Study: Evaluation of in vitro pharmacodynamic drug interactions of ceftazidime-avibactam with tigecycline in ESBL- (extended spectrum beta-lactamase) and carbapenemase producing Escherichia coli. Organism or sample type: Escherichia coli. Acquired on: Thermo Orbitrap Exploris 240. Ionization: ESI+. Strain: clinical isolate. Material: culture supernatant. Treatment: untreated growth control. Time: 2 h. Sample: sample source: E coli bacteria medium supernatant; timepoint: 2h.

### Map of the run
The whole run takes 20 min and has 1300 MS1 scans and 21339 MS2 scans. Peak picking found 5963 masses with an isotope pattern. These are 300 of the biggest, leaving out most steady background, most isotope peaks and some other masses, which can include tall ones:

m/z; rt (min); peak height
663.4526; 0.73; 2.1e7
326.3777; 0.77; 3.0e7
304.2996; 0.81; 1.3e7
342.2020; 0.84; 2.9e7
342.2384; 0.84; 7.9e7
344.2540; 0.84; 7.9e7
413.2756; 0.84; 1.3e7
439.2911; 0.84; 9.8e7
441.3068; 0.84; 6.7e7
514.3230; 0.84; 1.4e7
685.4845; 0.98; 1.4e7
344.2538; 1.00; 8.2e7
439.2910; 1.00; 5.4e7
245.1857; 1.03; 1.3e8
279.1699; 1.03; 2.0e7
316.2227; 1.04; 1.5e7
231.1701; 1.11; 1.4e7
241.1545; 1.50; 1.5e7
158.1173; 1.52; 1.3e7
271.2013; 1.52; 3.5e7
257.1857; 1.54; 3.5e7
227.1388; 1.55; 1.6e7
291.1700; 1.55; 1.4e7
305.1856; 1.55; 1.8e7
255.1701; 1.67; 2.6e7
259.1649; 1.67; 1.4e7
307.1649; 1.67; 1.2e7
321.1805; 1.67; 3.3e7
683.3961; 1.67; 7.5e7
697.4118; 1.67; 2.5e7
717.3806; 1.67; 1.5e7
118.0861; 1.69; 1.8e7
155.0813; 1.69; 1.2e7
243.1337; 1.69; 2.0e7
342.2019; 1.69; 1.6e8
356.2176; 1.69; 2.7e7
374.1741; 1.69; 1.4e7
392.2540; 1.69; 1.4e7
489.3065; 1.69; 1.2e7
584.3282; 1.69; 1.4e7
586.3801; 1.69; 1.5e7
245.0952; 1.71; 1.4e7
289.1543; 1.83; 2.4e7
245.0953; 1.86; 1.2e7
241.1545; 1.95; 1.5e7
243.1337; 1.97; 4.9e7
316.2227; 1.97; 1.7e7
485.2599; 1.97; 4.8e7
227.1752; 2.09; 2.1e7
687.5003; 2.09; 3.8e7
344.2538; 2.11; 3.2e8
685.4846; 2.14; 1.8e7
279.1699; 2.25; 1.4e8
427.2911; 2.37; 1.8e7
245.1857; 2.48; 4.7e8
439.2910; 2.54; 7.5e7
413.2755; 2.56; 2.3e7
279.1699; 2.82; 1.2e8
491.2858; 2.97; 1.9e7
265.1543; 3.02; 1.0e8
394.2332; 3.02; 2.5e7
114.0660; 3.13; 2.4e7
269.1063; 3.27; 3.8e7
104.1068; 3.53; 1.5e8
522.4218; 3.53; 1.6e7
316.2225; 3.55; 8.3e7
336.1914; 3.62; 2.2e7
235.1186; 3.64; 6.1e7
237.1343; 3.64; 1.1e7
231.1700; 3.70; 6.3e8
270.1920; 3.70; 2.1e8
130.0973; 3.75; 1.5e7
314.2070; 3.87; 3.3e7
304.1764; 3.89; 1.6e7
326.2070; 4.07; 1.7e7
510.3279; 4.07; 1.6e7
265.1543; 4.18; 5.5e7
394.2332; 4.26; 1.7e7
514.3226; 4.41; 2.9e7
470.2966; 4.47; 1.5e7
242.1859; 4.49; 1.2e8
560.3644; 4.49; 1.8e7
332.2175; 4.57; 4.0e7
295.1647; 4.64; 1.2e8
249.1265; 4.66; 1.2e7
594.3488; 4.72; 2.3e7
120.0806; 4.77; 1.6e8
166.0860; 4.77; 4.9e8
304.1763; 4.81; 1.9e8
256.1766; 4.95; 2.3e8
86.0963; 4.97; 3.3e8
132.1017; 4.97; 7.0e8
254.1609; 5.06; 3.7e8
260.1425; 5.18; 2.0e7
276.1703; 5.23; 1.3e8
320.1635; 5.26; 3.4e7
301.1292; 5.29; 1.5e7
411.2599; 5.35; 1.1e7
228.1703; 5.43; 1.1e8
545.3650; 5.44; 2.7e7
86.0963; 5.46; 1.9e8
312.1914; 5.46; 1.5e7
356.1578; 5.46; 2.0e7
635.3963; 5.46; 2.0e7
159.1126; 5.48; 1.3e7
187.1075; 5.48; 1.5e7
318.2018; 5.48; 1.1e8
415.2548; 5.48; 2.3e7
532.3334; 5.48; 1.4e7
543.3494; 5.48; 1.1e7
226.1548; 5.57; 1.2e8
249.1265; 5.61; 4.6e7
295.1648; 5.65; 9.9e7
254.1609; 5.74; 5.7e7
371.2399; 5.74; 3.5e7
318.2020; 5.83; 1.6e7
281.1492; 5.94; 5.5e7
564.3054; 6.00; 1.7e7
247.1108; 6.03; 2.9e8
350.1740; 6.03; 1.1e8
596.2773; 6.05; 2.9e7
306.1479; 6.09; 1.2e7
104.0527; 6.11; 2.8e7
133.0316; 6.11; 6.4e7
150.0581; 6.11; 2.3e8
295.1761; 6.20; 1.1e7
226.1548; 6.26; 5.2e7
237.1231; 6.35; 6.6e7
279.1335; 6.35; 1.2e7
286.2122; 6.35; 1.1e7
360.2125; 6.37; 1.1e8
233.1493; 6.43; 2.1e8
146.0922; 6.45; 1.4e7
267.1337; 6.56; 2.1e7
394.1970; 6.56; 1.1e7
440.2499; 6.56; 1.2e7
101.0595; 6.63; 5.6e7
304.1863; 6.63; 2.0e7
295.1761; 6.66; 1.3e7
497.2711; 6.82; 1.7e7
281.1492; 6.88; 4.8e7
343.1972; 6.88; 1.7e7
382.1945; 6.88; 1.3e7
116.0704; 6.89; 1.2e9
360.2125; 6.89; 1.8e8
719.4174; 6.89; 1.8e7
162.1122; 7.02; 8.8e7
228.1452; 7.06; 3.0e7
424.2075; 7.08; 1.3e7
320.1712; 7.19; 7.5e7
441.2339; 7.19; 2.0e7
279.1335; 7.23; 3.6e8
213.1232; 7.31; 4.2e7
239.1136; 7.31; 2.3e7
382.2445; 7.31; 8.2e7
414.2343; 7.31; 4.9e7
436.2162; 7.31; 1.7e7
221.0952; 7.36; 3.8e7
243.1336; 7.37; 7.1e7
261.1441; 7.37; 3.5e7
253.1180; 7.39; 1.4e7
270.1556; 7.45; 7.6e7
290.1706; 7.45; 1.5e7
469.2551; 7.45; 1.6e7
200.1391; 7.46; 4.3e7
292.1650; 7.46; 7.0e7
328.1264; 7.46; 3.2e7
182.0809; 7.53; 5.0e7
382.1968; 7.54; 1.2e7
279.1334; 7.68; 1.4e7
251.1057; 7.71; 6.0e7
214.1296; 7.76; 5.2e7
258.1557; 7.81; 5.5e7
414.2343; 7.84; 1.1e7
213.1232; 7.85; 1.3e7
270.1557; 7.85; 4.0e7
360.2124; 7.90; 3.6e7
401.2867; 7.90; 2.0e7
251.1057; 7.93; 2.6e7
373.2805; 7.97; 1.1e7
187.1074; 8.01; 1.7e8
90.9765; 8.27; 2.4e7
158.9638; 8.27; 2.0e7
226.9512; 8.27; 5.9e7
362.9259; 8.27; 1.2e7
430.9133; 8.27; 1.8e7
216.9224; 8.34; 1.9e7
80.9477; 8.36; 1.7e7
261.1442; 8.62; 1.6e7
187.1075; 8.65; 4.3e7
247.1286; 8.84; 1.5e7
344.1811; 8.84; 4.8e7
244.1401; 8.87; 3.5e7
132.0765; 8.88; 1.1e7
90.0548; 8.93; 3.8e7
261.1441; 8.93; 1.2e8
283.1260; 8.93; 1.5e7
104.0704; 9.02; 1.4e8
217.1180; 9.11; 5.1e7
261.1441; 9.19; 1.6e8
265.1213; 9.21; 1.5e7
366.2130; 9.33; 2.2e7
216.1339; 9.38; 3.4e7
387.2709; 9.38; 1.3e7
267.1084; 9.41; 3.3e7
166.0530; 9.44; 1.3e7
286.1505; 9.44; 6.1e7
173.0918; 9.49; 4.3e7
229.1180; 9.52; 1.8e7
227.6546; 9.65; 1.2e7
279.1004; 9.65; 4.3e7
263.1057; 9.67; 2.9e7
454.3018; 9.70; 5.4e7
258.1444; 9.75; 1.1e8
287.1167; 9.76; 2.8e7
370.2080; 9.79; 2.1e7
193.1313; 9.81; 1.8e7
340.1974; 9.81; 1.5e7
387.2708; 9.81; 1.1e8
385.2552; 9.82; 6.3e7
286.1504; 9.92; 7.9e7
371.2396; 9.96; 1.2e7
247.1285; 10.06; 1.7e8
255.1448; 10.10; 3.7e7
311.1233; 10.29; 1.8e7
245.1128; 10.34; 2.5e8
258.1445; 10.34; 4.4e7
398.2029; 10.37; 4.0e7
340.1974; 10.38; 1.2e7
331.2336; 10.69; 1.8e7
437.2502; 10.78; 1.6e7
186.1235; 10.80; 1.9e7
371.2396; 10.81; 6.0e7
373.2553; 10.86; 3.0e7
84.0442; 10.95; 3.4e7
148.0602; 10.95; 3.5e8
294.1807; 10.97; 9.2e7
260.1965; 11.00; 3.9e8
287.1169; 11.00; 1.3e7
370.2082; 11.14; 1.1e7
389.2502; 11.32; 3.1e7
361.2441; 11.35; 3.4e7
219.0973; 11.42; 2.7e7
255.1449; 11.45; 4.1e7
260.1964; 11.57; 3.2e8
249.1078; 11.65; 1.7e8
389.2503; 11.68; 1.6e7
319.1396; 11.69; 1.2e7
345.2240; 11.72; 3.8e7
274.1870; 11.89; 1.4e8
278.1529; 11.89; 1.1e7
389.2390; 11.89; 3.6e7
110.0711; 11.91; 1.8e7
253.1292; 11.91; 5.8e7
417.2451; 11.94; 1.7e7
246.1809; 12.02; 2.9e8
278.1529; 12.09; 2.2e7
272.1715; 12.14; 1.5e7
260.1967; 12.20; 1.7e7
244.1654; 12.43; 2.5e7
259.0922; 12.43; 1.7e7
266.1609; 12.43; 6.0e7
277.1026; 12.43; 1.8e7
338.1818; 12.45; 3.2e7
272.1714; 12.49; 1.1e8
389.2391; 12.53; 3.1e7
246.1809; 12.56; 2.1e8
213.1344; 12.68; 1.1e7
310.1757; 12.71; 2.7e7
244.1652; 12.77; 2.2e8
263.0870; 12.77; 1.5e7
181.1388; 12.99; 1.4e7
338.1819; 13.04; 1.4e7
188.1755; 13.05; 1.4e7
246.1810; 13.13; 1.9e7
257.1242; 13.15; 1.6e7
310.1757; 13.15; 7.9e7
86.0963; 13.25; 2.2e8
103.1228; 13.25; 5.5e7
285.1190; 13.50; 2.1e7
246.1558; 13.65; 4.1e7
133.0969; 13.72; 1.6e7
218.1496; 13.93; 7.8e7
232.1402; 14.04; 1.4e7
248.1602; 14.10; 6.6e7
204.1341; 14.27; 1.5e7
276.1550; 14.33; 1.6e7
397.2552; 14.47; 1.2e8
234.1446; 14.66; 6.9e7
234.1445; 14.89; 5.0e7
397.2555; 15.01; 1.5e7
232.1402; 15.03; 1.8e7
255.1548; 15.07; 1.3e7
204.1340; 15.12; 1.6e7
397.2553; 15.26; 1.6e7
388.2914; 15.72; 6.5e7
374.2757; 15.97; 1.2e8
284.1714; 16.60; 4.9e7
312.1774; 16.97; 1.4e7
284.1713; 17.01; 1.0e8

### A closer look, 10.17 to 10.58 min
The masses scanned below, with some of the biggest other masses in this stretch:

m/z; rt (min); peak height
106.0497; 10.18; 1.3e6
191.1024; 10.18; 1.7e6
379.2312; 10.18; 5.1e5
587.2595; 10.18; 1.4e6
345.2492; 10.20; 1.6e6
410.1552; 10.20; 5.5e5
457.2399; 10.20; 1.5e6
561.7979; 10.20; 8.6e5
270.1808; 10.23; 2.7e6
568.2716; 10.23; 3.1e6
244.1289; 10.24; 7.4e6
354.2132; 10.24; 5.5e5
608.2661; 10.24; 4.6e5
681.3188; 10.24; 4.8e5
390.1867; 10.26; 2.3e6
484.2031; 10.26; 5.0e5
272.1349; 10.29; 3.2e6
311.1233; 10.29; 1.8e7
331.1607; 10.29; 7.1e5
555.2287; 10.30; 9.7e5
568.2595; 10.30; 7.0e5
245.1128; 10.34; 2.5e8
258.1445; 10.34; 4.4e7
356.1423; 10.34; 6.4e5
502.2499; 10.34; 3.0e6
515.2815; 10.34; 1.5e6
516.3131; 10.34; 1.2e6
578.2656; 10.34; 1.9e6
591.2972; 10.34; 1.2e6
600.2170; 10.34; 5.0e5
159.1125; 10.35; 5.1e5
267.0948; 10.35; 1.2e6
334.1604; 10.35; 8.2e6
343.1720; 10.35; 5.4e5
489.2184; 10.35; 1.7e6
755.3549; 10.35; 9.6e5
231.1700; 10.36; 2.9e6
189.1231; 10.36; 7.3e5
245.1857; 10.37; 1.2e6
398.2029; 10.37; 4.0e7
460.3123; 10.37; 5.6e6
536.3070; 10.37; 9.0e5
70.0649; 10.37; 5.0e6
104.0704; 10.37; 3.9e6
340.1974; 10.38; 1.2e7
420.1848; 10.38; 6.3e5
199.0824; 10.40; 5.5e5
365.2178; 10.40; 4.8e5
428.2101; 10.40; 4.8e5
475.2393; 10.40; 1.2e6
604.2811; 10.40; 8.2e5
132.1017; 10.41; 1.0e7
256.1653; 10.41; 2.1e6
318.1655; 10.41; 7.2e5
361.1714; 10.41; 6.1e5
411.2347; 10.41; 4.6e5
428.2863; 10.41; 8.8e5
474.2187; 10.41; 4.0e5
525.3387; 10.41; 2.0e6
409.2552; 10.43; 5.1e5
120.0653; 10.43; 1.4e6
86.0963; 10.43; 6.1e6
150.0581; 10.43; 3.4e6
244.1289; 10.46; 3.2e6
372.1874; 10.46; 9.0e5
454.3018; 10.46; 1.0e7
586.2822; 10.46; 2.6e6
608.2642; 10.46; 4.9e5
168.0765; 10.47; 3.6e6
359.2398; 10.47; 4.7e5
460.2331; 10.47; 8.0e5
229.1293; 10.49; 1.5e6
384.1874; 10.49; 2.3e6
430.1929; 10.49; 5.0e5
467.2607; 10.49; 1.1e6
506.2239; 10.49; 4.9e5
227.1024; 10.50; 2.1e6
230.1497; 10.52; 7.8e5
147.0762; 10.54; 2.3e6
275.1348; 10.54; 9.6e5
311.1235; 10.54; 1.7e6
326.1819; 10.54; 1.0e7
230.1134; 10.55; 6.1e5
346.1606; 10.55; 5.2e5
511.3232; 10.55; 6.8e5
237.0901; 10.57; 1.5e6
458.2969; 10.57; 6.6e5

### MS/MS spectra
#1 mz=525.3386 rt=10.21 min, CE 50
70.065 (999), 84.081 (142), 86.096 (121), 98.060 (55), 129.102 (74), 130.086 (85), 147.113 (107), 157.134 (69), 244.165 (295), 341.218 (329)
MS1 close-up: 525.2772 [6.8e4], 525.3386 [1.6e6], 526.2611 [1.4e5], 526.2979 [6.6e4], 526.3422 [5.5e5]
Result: C25H45N6O6+; most likely C25H44N6O6 as [M+H]+. No structure assigned. Confidence 1.00. Class: Polypeptides.
Peaks:
  m/z 341.218 C16H29N4O4+
  m/z 244.165 C11H22N3O3+
  m/z 157.134 C8H17N2O+
  m/z 147.113 C6H15N2O2+
  m/z 130.086 C6H12NO2+
  m/z 129.102 C6H13N2O+
  m/z 98.060 C5H8NO+
  m/z 86.096 C5H12N+
  m/z 84.081 C5H10N+
  m/z 70.065 C4H8N+
Possible structures for C25H44N6O6 [M+H]+ (probability):
  CCC(C)C(NC(=O)C(C)N)C(=O)N1CCCC1C(=O)N1CCCC1C(=O)NC(CCCCN)C(=O)O (in silico), p=0.15
  CC(C)CC(NC(=O)C(C)N)C(=O)N1CCCC1C(=O)N1CCCC1C(=O)NC(CCCCN)C(=O)O (in silico), p=0.09
  something else, p=0.76

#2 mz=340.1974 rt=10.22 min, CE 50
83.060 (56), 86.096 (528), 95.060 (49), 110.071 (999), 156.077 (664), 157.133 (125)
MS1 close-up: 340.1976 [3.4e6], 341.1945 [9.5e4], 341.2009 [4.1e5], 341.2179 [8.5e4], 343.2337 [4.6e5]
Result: C15H26N5O4+; most likely C15H25N5O4 as [M+H]+. No structure assigned. Confidence 1.00. Class: Polypeptides.
Peaks:
  m/z 157.133 C8H17N2O+
  m/z 156.077 C6H10N3O2+
  m/z 110.071 C5H8N3+
  m/z 95.060 C5H7N2+
  m/z 86.096 C5H12N+
  m/z 83.060 C4H7N2+
Possible structures for C15H25N5O4 [M+H]+ (probability):
  CCC(C)C(NC(=O)C(C)N)C(=O)NC(Cc1cnc[nH]1)C(=O)O, p=0.46
  CC(C)CC(NC(=O)C(C)N)C(=O)NC(Cc1cnc[nH]1)C(=O)O, p=0.05
  something else, p=0.49

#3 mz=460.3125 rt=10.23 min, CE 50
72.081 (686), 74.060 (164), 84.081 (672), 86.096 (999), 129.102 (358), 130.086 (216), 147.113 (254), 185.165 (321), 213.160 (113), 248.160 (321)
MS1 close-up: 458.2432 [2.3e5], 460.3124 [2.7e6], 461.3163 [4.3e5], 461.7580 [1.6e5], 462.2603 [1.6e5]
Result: C21H42N5O6+; most likely C21H41N5O6 as [M+H]+. No structure assigned. Confidence 1.00. Class: Polypeptides.
Peaks:
  m/z 248.160 C10H22N3O4+
  m/z 213.160 C11H21N2O2+
  m/z 185.165 C10H21N2O+
  m/z 147.113 C6H15N2O2+
  m/z 130.086 C6H12NO2+
  m/z 129.102 C6H13N2O+
  m/z 86.096 C5H12N+
  m/z 84.081 C5H10N+
  m/z 74.060 C3H8NO+
  m/z 72.081 C4H10N+
Possible structures for C21H41N5O6 [M+H]+ (probability):
  CCC(C)C(NC(=O)C(N)C(C)C)C(=O)NC(C(=O)NC(CCCCN)C(=O)O)C(C)O (in silico), p=0.14
  something else, p=0.86

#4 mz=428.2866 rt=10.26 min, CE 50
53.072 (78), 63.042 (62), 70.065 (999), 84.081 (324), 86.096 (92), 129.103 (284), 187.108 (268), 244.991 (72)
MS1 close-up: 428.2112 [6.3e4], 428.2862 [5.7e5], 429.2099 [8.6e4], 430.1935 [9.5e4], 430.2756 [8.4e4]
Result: C20H38N5O5+; most likely C20H37N5O5 as [M+H]+. No structure assigned. Confidence 0.99.
Peaks:
  m/z 187.108 C8H15N2O3+
  m/z 129.103 C6H13N2O+
  m/z 86.096 C5H12N+
  m/z 84.081 C5H10N+
  m/z 70.065 C4H8N+

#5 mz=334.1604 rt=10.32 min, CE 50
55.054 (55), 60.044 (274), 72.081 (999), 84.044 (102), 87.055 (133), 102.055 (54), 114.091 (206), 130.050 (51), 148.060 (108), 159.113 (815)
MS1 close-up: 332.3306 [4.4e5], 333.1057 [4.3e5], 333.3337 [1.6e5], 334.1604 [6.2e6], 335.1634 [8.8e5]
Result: [M+H]+ of C13H23N3O7; a weak lead is Ser-Val-Glu, CC(C)C(NC(=O)C(N)CO)C(=O)NC(CCC(=O)O)C(=O)O or something close to it. Confidence 0.58.
Peaks:
  m/z 159.113 C7H15N2O2+
  m/z 148.060 C5H10NO4+
  m/z 130.050 C5H8NO3+
  m/z 114.091 C6H12NO+
  m/z 102.055 C4H8NO2+
  m/z 87.055 C3H7N2O+
  m/z 84.044 C4H6NO+
  m/z 72.081 C4H10N+
  m/z 60.044 C2H6NO+
  m/z 55.054 C4H7+

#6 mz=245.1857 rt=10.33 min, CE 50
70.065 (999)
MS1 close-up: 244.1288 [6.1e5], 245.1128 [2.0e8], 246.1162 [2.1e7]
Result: C12H25N2O3+; most likely C12H24N2O3 as [M+H]+. No structure assigned. Confidence 0.88. Class: Carboxylic acids and derivatives. This scan alone may not settle the call. The spectrum may be mixed.
Peaks:
  m/z 70.065 C4H8N+

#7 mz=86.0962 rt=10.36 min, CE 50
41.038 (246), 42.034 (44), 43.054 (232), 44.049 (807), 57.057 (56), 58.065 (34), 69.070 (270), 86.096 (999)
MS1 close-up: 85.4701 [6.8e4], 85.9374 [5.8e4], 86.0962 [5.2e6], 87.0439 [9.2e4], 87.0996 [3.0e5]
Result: Composition C5H12N+; not identified further. Confidence 1.00.
Peaks:
  m/z 86.096 C5H12N+ (precursor)
  m/z 69.070 C5H9+ loss of NH3
  m/z 58.065 C3H8N+ loss of C2H4
  m/z 44.049 C2H6N+ loss of C3H6
  m/z 43.054 C3H7+ loss of C2H5N
  m/z 42.034 C2H4N+ loss of C3H8
  m/z 41.038 C3H5+ loss of C2H7N

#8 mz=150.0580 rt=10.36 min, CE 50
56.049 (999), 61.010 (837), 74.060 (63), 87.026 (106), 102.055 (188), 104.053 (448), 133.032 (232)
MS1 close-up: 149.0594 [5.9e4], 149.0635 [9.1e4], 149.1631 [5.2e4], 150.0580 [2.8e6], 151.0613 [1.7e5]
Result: Level 2: Methionine | C5H11NO2S | [M+H]+ | CSCCC(N)C(=O)O A positional isomer or stereoisomer could give the same spectrum.
Peaks:
  m/z 133.032 C5H9O2S+ loss of NH3
  m/z 104.053 C4H10NS+ loss of CH2O2
  m/z 102.055 C4H8NO2+ loss of CH4S
  m/z 87.026 C4H7S+ loss of CH5NO2
  m/z 74.060 C3H8NO+ loss of C2H4OS
  m/z 61.010 C2H5S+ loss of C3H7NO2
  m/z 56.049 C3H6N+ loss of C2H6O2S

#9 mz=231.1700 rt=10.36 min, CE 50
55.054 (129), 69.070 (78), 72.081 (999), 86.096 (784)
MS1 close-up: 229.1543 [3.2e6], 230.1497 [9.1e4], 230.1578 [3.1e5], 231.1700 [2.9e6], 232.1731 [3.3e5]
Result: [M+H]+ of C11H22N2O3; a weak lead is ValylIsoleucine, CCC(C)C(NC(=O)C(N)C(C)C)C(=O)O or something close to it. Confidence 0.55.
Peaks:
  m/z 86.096 C5H12N+
  m/z 72.081 C4H10N+
  m/z 69.070 C5H9+
  m/z 55.054 C4H7+

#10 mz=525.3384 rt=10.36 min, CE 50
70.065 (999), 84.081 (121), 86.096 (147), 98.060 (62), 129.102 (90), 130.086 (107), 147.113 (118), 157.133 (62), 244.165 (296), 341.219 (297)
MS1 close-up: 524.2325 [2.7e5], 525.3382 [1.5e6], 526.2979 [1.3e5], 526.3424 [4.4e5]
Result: C25H45N6O6+; most likely C25H44N6O6 as [M+H]+. No structure assigned. Confidence 1.00. Class: Polypeptides.
Peaks:
  m/z 341.219 C16H29N4O4+
  m/z 244.165 C11H22N3O3+
  m/z 157.133 C8H17N2O+
  m/z 147.113 C6H15N2O2+
  m/z 130.086 C6H12NO2+
  m/z 129.102 C6H13N2O+
  m/z 98.060 C5H8NO+
  m/z 86.096 C5H12N+
  m/z 84.081 C5H10N+
  m/z 70.065 C4H8N+
Possible structures for C25H44N6O6 [M+H]+ (probability):
  CCC(C)C(NC(=O)C(C)N)C(=O)N1CCCC1C(=O)N1CCCC1C(=O)NC(CCCCN)C(=O)O (in silico), p=0.15
  CC(C)CC(NC(=O)C(C)N)C(=O)N1CCCC1C(=O)N1CCCC1C(=O)NC(CCCCN)C(=O)O (in silico), p=0.09
  something else, p=0.76

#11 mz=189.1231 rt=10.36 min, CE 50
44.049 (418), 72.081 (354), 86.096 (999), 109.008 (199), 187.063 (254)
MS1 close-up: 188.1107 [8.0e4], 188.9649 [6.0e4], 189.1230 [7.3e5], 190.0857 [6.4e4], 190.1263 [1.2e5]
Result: Composition C8H17N2O3+; not identified further. Confidence 1.00. Class: Carboxylic acids and derivatives. May be an in-source fragment.
Peaks:
  m/z 86.096 C5H12N+
  m/z 72.081 C4H10N+
  m/z 44.049 C2H6N+

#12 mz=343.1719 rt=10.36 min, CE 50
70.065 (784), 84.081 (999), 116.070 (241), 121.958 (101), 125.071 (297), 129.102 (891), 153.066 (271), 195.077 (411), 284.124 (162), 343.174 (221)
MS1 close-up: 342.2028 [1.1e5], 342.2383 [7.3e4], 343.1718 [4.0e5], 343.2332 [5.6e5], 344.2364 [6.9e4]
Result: Best ion formula, uncertain: C13H23N6O5+. The call may need more than this one scan. Confidence 0.78. The spectrum may be mixed.
Peaks:
  m/z 343.174 C13H23N6O5+ (precursor)
  m/z 284.124 C12H18N3O5+ loss of CH5N3
  m/z 195.077 C9H11N2O3+
  m/z 153.066 C7H9N2O2+
  m/z 129.102 C6H13N2O+
  m/z 125.071 C6H9N2O+
  m/z 116.070 C5H10NO2+
  m/z 84.081 C5H10N+
  m/z 70.065 C4H8N+

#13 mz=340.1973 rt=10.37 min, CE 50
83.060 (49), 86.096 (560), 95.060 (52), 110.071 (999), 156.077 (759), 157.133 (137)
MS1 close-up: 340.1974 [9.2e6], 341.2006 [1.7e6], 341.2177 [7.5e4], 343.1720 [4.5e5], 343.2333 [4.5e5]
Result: C15H26N5O4+; most likely C15H25N5O4 as [M+H]+. No structure assigned. Confidence 1.00. Class: Polypeptides.
Peaks:
  m/z 157.133 C8H17N2O+
  m/z 156.077 C6H10N3O2+
  m/z 110.071 C5H8N3+
  m/z 95.060 C5H7N2+
  m/z 86.096 C5H12N+
  m/z 83.060 C4H7N2+
Possible structures for C15H25N5O4 [M+H]+ (probability):
  CCC(C)C(NC(=O)C(C)N)C(=O)NC(Cc1cnc[nH]1)C(=O)O, p=0.46
  CC(C)CC(NC(=O)C(C)N)C(=O)NC(Cc1cnc[nH]1)C(=O)O, p=0.05
  something else, p=0.49

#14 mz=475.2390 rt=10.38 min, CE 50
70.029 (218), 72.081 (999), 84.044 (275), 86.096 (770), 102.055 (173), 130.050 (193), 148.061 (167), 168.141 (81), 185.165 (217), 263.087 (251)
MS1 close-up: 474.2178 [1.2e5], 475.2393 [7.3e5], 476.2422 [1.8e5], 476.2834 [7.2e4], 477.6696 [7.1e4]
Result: C20H35N4O9+; most likely C20H34N4O9 as [M+H]+. No structure assigned. Confidence 0.99. Class: Polypeptides.
Peaks:
  m/z 263.087 C9H15N2O7+
  m/z 185.165 C10H21N2O+
  m/z 148.061 C5H10NO4+
  m/z 130.050 C5H8NO3+
  m/z 102.055 C4H8NO2+
  m/z 86.096 C5H12N+
  m/z 84.044 C4H6NO+
  m/z 72.081 C4H10N+
  m/z 70.029 C3H4NO+

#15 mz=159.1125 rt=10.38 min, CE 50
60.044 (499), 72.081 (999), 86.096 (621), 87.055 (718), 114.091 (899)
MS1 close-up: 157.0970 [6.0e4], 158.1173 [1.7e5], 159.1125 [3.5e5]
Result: C7H15N2O2+; most likely C7H14N2O2 as [M+H]+. No structure assigned. Confidence 0.91. Class: Carboxylic acids and derivatives.
Peaks:
  m/z 114.091 C6H12NO+ loss of CH3NO
  m/z 87.055 C3H7N2O+ loss of C4H8O
  m/z 86.096 C5H12N+ loss of C2H3NO2
  m/z 72.081 C4H10N+ loss of C3H5NO2
  m/z 60.044 C2H6NO+ loss of C5H9NO
Possible structures for C7H14N2O2 [M+H]+ (probability):
  N-(4-formamidobutyl)acetamide, CC(=O)NCCCCNC=O (in silico), p=0.07
  2-acetamidopentanamide, CCCC(NC(C)=O)C(N)=O, p=0.05
  something else, p=0.88

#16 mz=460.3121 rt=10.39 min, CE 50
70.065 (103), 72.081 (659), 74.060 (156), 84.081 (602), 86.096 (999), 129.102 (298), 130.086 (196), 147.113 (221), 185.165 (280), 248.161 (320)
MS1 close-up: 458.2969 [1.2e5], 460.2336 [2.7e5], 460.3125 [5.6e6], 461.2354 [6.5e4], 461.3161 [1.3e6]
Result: Composition C21H42N5O6+; not identified further. Confidence 1.00.
Peaks:
  m/z 248.161 C10H22N3O4+
  m/z 185.165 C10H21N2O+
  m/z 147.113 C6H15N2O2+
  m/z 130.086 C6H12NO2+
  m/z 129.102 C6H13N2O+
  m/z 86.096 C5H12N+
  m/z 84.081 C5H10N+
  m/z 74.060 C3H8NO+
  m/z 72.081 C4H10N+
  m/z 70.065 C4H8N+

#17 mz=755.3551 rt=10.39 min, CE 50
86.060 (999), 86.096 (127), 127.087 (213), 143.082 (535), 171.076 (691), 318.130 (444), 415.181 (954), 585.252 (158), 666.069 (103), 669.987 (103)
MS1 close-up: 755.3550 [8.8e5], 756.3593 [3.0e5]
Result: Low-mass fragments fit 171.076 C7H11N2O3+, 143.082 C6H11N2O2+, 127.087 C6H11N2O+, 86.096 C5H12N+, 86.060 C4H8NO+. Tentative formulas, best first: C39H50F3N6O4S+, score 0.32. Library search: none.

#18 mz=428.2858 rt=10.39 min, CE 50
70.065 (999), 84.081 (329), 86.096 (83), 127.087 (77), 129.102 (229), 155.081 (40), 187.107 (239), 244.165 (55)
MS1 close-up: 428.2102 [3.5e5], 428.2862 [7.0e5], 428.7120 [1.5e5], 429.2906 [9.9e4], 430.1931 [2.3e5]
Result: C20H38N5O5+; most likely C20H37N5O5 as [M+H]+. No structure assigned. Confidence 0.99. Class: Polypeptides.
Peaks:
  m/z 244.165 C11H22N3O3+
  m/z 187.107 C8H15N2O3+
  m/z 155.081 C7H11N2O2+
  m/z 129.102 C6H13N2O+
  m/z 127.087 C6H11N2O+
  m/z 86.096 C5H12N+
  m/z 84.081 C5H10N+
  m/z 70.065 C4H8N+

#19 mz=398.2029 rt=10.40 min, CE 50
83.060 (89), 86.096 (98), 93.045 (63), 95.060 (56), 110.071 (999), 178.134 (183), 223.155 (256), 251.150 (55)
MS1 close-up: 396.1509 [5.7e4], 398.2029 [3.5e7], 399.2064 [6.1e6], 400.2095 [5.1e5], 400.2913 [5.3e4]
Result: [M+H]+ of C17H27N5O6; a weak lead is CCC(C)C(NC(=O)C(N)Cc1cnc[nH]1)C(=O)NC(CCC(=O)O)C(=O)O or something close to it. Confidence 0.52. Class: Polypeptides.
Peaks:
  m/z 251.150 C12H19N4O2+
  m/z 223.155 C11H19N4O+
  m/z 178.134 C10H16N3+
  m/z 110.071 C5H8N3+
  m/z 95.060 C5H7N2+
  m/z 93.045 C5H5N2+
  m/z 86.096 C5H12N+
  m/z 83.060 C4H7N2+
Possible structures for C17H27N5O6 [M+H]+ (probability):
  CCC(C)C(NC(=O)C(N)Cc1cnc[nH]1)C(=O)NC(CCC(=O)O)C(=O)O, p=0.40
  CC(C)CC(NC(=O)C(N)Cc1cnc[nH]1)C(=O)NC(CCC(=O)O)C(=O)O, p=0.08
  something else, p=0.52

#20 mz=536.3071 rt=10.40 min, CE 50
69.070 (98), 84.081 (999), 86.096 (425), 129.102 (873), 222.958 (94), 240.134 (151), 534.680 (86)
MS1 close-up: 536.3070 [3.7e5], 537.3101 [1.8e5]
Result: C26H42N5O7+; most likely C26H41N5O7 as [M+H]+. No structure assigned. Confidence 0.99.
Peaks:
  m/z 240.134 C11H18N3O3+
  m/z 129.102 C6H13N2O+
  m/z 86.096 C5H12N+
  m/z 84.081 C5H10N+
  m/z 69.070 C5H9+
Possible structures for C26H41N5O7 [M+H]+ (probability):
  CCC(C)C(N)C(=O)NC(CCC(=O)O)C(=O)NC(CCCCN)C(=O)NC(Cc1ccccc1)C(=O)O (in silico), p=0.20
  something else, p=0.80

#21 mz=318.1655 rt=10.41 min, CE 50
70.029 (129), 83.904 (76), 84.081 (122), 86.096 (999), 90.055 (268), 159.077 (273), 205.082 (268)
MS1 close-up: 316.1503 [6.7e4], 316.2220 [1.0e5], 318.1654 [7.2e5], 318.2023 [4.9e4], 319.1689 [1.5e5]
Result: C13H24N3O6+; most likely C13H23N3O6 as [M+H]+. No structure assigned. Confidence 1.00. Class: Carboxylic acids and derivatives.
Peaks:
  m/z 205.082 C7H13N2O5+
  m/z 159.077 C6H11N2O3+
  m/z 90.055 C3H8NO2+
  m/z 86.096 C5H12N+
  m/z 84.081 C5H10N+
  m/z 70.029 C3H4NO+
Possible structures for C13H23N3O6 [M+H]+ (probability):
  Leu-Asp-Ala, CC(C)CC(N)C(=O)NC(CC(=O)O)C(=O)NC(C)C(=O)O, p=0.13
  Ile-Asp-Ala, CCC(C)C(N)C(=O)NC(CC(=O)O)C(=O)NC(C)C(=O)O, p=0.08
  something else, p=0.79

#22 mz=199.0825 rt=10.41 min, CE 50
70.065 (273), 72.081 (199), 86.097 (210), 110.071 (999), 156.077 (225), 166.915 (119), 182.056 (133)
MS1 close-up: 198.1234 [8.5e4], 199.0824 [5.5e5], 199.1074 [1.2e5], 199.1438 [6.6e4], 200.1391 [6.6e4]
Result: [M+H]+ of C7H10N4O3; best candidate, uncertain: 2-(carbamoylamino)-3-(1H-imidazol-5-yl)propanoic acid, NC(=O)NC(Cc1cnc[nH]1)C(=O)O. Confidence 0.68.
Peaks:
  m/z 182.056 C7H8N3O3+ loss of NH3
  m/z 156.077 C6H10N3O2+ loss of HNCO
  m/z 110.071 C5H8N3+ loss of C2H3NO3
  m/z 72.081 C4H10N+
  m/z 70.065 C4H8N+
Possible structures for C7H10N4O3 [M+H]+ (probability):
  2-(carbamoylamino)-3-(1H-imidazol-5-yl)propanoic acid, NC(=O)NC(Cc1cnc[nH]1)C(=O)O, p=0.68
  something else, p=0.32

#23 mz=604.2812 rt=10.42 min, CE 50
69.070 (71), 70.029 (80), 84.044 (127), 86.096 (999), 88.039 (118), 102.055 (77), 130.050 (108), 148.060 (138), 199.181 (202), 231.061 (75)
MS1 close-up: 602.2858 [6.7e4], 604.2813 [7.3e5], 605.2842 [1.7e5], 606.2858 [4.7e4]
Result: C25H42N5O12+; most likely C25H41N5O12 as [M+H]+. No structure assigned. Confidence 0.96.
Peaks:
  m/z 231.061 C8H11N2O6+
  m/z 199.181 C11H23N2O+
  m/z 148.060 C5H10NO4+
  m/z 130.050 C5H8NO3+
  m/z 102.055 C4H8NO2+
  m/z 88.039 C3H6NO2+
  m/z 86.096 C5H12N+
  m/z 84.044 C4H6NO+
  m/z 70.029 C3H4NO+
  m/z 69.070 C5H9+

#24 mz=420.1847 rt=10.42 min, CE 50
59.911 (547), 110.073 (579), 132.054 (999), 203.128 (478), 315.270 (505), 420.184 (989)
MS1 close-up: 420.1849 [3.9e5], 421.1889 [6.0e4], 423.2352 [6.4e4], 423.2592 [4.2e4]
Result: Appears at about the same time as scan 19, and the two masses fit one molecule, C17H27N5O6, as [M+H]+ there and [M+Na]+ here. The ion is then C17H27N5NaO6+.
Peaks:
  m/z 420.184 C17H27N5NaO6+ (precursor)
  m/z 203.128 C10H19O4+

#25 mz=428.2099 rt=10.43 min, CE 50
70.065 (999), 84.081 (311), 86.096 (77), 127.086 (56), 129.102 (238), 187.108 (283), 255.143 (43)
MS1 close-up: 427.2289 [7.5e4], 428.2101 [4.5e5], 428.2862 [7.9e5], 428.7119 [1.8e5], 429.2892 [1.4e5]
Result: Low-mass fragments fit 129.102 C6H13N2O+, 127.086 C6H11N2O+, 86.096 C5H12N+, 84.081 C5H10N+, 70.065 C4H8N+. Often a marker: 84.081 (lysine or pipecolate immonium), 70.065 (proline immonium); isomers are possible. Formula: undetermined. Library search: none. The spectrum may be mixed.

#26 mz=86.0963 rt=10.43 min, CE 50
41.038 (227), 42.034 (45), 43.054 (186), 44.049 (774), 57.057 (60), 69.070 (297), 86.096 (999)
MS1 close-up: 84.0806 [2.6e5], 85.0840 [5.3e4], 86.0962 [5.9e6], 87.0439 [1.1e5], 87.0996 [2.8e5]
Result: Composition C5H12N+; not identified further. May be an in-source fragment. Confidence 1.00.
Peaks:
  m/z 86.096 C5H12N+ (precursor)
  m/z 69.070 C5H9+ loss of NH3
  m/z 44.049 C2H6N+ loss of C3H6
  m/z 43.054 C3H7+ loss of C2H5N
  m/z 42.034 C2H4N+ loss of C3H8
  m/z 41.038 C3H5+ loss of C2H7N

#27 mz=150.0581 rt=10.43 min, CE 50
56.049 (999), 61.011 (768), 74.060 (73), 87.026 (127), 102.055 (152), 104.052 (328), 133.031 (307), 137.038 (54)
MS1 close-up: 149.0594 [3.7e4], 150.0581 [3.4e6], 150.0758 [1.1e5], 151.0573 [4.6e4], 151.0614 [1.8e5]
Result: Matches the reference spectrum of Methionine. Formula C5H11NO2S, ion [M+H]+, structure CSCCC(N)C(=O)O. Class: Organic acids and derivatives / Carboxylic acids and derivatives.
Peaks:
  m/z 133.031 C5H9O2S+ loss of NH3
  m/z 104.052 C4H10NS+ loss of CH2O2
  m/z 102.055 C4H8NO2+ loss of CH4S
  m/z 87.026 C4H7S+ loss of CH5NO2
  m/z 74.060 C3H8NO+ loss of C2H4OS
  m/z 61.011 C2H5S+ loss of C3H7NO2
  m/z 56.049 C3H6N+ loss of C2H6O2S

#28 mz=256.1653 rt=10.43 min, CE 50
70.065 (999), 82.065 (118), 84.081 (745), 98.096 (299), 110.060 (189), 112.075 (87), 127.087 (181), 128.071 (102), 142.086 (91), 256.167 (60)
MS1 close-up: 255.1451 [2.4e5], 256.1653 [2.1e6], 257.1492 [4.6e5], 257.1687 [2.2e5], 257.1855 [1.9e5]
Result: Best ion formula, uncertain: C12H22N3O3+. Confidence 0.76.
Peaks:
  m/z 256.167 C12H22N3O3+ (precursor)
  m/z 142.086 C7H12NO2+
  m/z 128.071 C6H10NO2+
  m/z 127.087 C6H11N2O+
  m/z 112.075 C6H10NO+
  m/z 110.060 C6H8NO+
  m/z 98.096 C6H12N+
  m/z 84.081 C5H10N+
  m/z 82.065 C5H8N+
  m/z 70.065 C4H8N+

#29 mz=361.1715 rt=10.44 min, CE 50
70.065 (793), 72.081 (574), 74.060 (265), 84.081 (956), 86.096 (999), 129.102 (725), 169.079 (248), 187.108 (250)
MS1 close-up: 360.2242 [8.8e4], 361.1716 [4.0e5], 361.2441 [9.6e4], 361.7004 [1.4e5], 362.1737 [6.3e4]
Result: Best ion formula, uncertain: C14H25N4O7+. The call may need more than this one scan. Confidence 0.83.
Peaks:
  m/z 187.108 C8H15N2O3+
  m/z 129.102 C6H13N2O+
  m/z 86.096 C5H12N+
  m/z 84.081 C5H10N+
  m/z 74.060 C3H8NO+
  m/z 72.081 C4H10N+
  m/z 70.065 C4H8N+

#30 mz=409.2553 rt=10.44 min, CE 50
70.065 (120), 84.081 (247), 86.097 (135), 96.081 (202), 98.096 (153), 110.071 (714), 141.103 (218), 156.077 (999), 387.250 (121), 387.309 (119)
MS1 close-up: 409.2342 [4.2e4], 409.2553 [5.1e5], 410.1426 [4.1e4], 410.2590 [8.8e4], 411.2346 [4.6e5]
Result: Best ion formula, uncertain: C19H33N6O4+. Confidence 0.68.
Peaks:
  m/z 156.077 C6H10N3O2+
  m/z 141.103 C7H13N2O+
  m/z 110.071 C5H8N3+
  m/z 98.096 C6H12N+
  m/z 96.081 C6H10N+
  m/z 86.097 C5H12N+
  m/z 84.081 C5H10N+
  m/z 70.065 C4H8N+

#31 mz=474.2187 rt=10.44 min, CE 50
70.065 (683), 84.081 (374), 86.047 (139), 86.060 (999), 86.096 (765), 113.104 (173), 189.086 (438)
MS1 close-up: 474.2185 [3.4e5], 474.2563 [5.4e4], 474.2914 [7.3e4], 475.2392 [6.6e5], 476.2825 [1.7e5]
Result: Composition C19H32N5O9+; not identified further. Confidence 0.98.
Peaks:
  m/z 189.086 C7H13N2O4+
  m/z 86.096 C5H12N+
  m/z 86.060 C4H8NO+
  m/z 84.081 C5H10N+
  m/z 70.065 C4H8N+

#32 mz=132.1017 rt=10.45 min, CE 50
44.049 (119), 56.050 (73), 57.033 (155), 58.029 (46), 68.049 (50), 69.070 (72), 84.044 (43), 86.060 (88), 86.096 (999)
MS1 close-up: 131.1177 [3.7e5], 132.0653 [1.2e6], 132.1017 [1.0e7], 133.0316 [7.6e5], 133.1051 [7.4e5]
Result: [M+H]+ of C6H13NO2. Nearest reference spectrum Leucine, CC(C)CC(N)C(=O)O; the fit is partial, so an isomer is as likely. Could also be Norleucine (CCCCC(N)C(=O)O).
Peaks:
  m/z 86.096 C5H12N+ loss of CH2O2
  m/z 69.070 C5H9+ loss of CH5NO2
  m/z 44.049 C2H6N+ loss of C4H8O2

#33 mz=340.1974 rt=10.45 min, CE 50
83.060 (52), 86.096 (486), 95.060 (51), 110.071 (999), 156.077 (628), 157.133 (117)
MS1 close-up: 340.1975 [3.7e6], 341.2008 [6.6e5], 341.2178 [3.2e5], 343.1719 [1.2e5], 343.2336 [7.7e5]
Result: C15H26N5O4+; most likely C15H25N5O4 as [M+H]+. No structure assigned. Confidence 1.00. Class: Polypeptides.
Peaks:
  m/z 157.133 C8H17N2O+
  m/z 156.077 C6H10N3O2+
  m/z 110.071 C5H8N3+
  m/z 95.060 C5H7N2+
  m/z 86.096 C5H12N+
  m/z 83.060 C4H7N2+
Possible structures for C15H25N5O4 [M+H]+ (probability):
  CCC(C)C(NC(=O)C(C)N)C(=O)NC(Cc1cnc[nH]1)C(=O)O, p=0.46
  CC(C)CC(NC(=O)C(C)N)C(=O)NC(Cc1cnc[nH]1)C(=O)O, p=0.05
  something else, p=0.49

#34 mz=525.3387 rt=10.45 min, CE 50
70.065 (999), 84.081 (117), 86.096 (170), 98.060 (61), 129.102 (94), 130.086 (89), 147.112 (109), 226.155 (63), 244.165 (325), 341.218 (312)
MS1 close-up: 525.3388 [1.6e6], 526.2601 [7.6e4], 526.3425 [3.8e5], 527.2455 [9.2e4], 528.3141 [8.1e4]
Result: C25H45N6O6+; most likely C25H44N6O6 as [M+H]+. No structure assigned. Confidence 1.00. Class: Polypeptides.
Peaks:
  m/z 341.218 C16H29N4O4+
  m/z 244.165 C11H22N3O3+
  m/z 226.155 C11H20N3O2+
  m/z 147.112 C6H15N2O2+
  m/z 130.086 C6H12NO2+
  m/z 129.102 C6H13N2O+
  m/z 98.060 C5H8NO+
  m/z 86.096 C5H12N+
  m/z 84.081 C5H10N+
  m/z 70.065 C4H8N+
Possible structures for C25H44N6O6 [M+H]+ (probability):
  CCC(C)C(NC(=O)C(C)N)C(=O)N1CCCC1C(=O)N1CCCC1C(=O)NC(CCCCN)C(=O)O (in silico), p=0.15
  CC(C)CC(NC(=O)C(C)N)C(=O)N1CCCC1C(=O)N1CCCC1C(=O)NC(CCCCN)C(=O)O (in silico), p=0.09
  something else, p=0.76

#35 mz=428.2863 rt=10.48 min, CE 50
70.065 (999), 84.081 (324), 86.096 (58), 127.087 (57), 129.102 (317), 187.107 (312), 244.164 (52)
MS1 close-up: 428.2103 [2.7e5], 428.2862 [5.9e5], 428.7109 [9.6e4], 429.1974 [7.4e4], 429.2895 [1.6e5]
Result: C20H38N5O5+; most likely C20H37N5O5 as [M+H]+. No structure assigned. Confidence 0.99. Class: Polypeptides.
Peaks:
  m/z 187.107 C8H15N2O3+
  m/z 129.102 C6H13N2O+
  m/z 127.087 C6H11N2O+
  m/z 86.096 C5H12N+
  m/z 84.081 C5H10N+
  m/z 70.065 C4H8N+

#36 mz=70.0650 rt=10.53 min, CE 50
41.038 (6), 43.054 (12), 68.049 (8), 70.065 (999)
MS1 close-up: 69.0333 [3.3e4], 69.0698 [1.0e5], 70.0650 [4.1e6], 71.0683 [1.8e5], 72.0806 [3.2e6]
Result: Composition C4H8N+; not identified further. May be an in-source fragment. Confidence 0.99.
Peaks:
  m/z 70.065 C4H8N+ (precursor)
  m/z 43.054 C3H7+ loss of HCN
  m/z 41.038 C3H5+ loss of CH3N

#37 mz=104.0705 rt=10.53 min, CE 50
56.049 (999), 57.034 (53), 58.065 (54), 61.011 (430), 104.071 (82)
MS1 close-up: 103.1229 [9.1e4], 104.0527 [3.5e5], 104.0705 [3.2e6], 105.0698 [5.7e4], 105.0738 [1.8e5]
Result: C4H10NO2+; most likely C4H9NO2 as [M+H]+. No structure assigned. Confidence 0.86.
Peaks:
  m/z 104.071 C4H10NO2+ (precursor)
  m/z 58.065 C3H8N+ loss of CH2O2
  m/z 57.034 C3H5O+ loss of CH5NO
  m/z 56.049 C3H6N+ loss of CH4O2
Possible structures for C4H9NO2 [M+H]+ (probability):
  (3-aminooxetan-3-yl)methanol, NC1(CO)COC1, p=0.11
  something else, p=0.89

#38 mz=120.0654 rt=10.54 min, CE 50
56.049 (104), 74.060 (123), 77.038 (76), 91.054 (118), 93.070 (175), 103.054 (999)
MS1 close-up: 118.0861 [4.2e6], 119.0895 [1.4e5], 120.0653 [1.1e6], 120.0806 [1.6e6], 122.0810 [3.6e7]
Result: Composition C4H10NO3+; not identified further. The spectrum may be mixed.

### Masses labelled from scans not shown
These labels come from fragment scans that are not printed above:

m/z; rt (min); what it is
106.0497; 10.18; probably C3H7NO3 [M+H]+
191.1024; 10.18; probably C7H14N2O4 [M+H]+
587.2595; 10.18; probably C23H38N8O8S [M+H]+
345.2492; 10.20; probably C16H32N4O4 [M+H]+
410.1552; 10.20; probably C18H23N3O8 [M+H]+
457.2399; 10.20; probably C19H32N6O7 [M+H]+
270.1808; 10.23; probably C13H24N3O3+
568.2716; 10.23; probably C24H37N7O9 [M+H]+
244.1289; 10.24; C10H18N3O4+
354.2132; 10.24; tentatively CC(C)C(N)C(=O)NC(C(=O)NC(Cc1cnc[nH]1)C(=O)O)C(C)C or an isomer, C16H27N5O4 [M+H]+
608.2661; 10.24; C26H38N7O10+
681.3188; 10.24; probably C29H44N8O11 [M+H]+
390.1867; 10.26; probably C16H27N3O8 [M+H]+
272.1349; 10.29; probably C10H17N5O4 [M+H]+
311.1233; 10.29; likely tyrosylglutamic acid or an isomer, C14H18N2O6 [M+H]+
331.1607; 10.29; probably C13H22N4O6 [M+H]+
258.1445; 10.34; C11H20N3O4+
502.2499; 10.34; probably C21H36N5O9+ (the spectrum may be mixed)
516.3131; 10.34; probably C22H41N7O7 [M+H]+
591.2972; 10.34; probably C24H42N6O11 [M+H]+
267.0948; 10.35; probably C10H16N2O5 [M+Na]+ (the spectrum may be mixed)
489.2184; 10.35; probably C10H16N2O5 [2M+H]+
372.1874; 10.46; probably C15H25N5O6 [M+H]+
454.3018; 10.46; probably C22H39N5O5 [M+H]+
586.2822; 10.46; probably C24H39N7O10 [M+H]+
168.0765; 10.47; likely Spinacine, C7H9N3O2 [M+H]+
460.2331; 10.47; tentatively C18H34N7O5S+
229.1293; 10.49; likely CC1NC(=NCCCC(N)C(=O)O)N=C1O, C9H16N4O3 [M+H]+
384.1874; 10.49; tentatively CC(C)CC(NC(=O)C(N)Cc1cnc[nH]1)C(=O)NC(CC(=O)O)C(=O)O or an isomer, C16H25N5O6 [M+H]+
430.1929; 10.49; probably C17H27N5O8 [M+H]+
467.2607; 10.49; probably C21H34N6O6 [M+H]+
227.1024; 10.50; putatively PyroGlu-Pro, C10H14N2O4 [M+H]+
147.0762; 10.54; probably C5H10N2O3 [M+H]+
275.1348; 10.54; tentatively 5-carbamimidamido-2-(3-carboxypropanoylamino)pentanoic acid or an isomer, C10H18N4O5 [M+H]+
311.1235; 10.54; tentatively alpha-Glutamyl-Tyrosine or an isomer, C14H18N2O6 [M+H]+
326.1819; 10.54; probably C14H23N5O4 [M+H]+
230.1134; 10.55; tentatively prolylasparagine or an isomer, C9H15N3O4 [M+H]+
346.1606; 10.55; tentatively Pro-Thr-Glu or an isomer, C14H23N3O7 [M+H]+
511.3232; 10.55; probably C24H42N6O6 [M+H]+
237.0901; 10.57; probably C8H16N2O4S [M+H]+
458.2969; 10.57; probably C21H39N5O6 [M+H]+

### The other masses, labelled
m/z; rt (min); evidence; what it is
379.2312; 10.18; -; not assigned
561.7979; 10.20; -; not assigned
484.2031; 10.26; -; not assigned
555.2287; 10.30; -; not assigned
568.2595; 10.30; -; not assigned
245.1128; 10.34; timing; probably [M+H]+ of the molecule that gives 267.0948 (C10H16N2O5)
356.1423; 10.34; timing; probably [M+Na]+ of the molecule that gives 334.1604 (tentatively Ser-Val-Glu or an isomer)
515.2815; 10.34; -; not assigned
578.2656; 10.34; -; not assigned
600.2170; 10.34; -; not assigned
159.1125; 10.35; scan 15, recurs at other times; probably C7H14N2O2 [M+H]+ (perhaps background, or a peak's tail)
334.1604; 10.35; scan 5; tentatively Ser-Val-Glu or an isomer, C13H23N3O7 [M+H]+
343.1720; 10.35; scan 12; tentatively C13H23N6O5+ (the spectrum may be mixed)
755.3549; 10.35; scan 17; not assigned
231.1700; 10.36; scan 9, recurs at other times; tentatively ValylIsoleucine or an isomer, C11H22N2O3 [M+H]+ (perhaps background, or a peak's tail)
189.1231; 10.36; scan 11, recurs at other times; C8H17N2O3+ (perhaps background, or a peak's tail)
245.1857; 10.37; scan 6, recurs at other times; probably C12H24N2O3 [M+H]+ (the spectrum may be mixed) (perhaps background, or a peak's tail)
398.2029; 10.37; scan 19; tentatively CCC(C)C(NC(=O)C(N)Cc1cnc[nH]1)C(=O)NC(CCC(=O)O)C(=O)O or an isomer, C17H27N5O6 [M+H]+
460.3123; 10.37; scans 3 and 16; probably C21H41N5O6 [M+H]+
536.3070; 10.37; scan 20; probably C26H41N5O7 [M+H]+
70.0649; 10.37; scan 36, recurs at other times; C4H8N+ (perhaps background, or a peak's tail)
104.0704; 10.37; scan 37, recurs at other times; probably C4H9NO2 [M+H]+ (perhaps background, or a peak's tail)
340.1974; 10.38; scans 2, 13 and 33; probably C15H25N5O4 [M+H]+
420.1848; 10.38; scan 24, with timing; probably [M+Na]+ of the molecule that gives 398.2029 (C17H27N5O6)
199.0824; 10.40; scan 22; tentatively 2-(carbamoylamino)-3-(1H-imidazol-5-yl)propanoic acid, C7H10N4O3 [M+H]+
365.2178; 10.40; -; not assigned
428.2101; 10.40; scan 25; not assigned
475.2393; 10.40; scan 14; probably C20H34N4O9 [M+H]+
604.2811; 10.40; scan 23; probably C25H41N5O12 [M+H]+
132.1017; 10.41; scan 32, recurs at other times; tentatively Leucine or an isomer, C6H13NO2 [M+H]+ (perhaps background, or a peak's tail)
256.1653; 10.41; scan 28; tentatively C12H22N3O3+
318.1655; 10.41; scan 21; probably C13H23N3O6 [M+H]+
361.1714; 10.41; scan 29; tentatively C14H25N4O7+
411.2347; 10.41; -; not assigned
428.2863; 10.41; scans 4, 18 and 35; probably C20H37N5O5 [M+H]+
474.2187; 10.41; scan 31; C19H32N5O9+
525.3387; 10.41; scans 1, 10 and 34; probably C25H44N6O6 [M+H]+
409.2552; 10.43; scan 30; tentatively C19H33N6O4+
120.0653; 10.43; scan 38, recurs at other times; probably C4H10NO3+ (the spectrum may be mixed) (perhaps background, or a peak's tail)
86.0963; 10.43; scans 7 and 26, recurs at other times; C5H12N+ (perhaps background, or a peak's tail)
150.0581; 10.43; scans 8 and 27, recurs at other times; putatively Methionine, C5H11NO2S [M+H]+ (perhaps background, or a peak's tail)
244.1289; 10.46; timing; probably [M+NH4]+ of the molecule that gives 227.1024 (putatively PyroGlu-Pro)
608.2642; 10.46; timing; probably [M+Na]+ of the molecule that gives 586.2822 (C24H39N7O10)
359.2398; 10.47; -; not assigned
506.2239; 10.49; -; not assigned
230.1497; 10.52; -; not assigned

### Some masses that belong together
- At 10.35 min, 2 masses probably come from one molecule, tentatively Ser-Val-Glu or an isomer (C13H23N3O7): 334.1604 [M+H]+ and 356.1423 [M+Na]+.
- At 10.35 min, 2 masses probably come from one molecule, C10H16N2O5: 267.0948 [M+Na]+ and 245.1128 [M+H]+.
- At 10.37 min, 2 masses probably come from one molecule, tentatively CCC(C)C(NC(=O)C(N)Cc1cnc[nH]1)C(=O)NC(CCC(=O)O)C(=O)O or an isomer (C17H27N5O6): 398.2029 [M+H]+ and 420.1848 [M+Na]+.
- At 10.46 min, 2 masses probably come from one molecule, C24H39N7O10: 586.2822 [M+H]+ and 608.2642 [M+Na]+.
- At 10.50 min, 2 masses probably come from one molecule, putatively PyroGlu-Pro (C10H14N2O4): 227.1024 [M+H]+ and 244.1289 [M+NH4]+.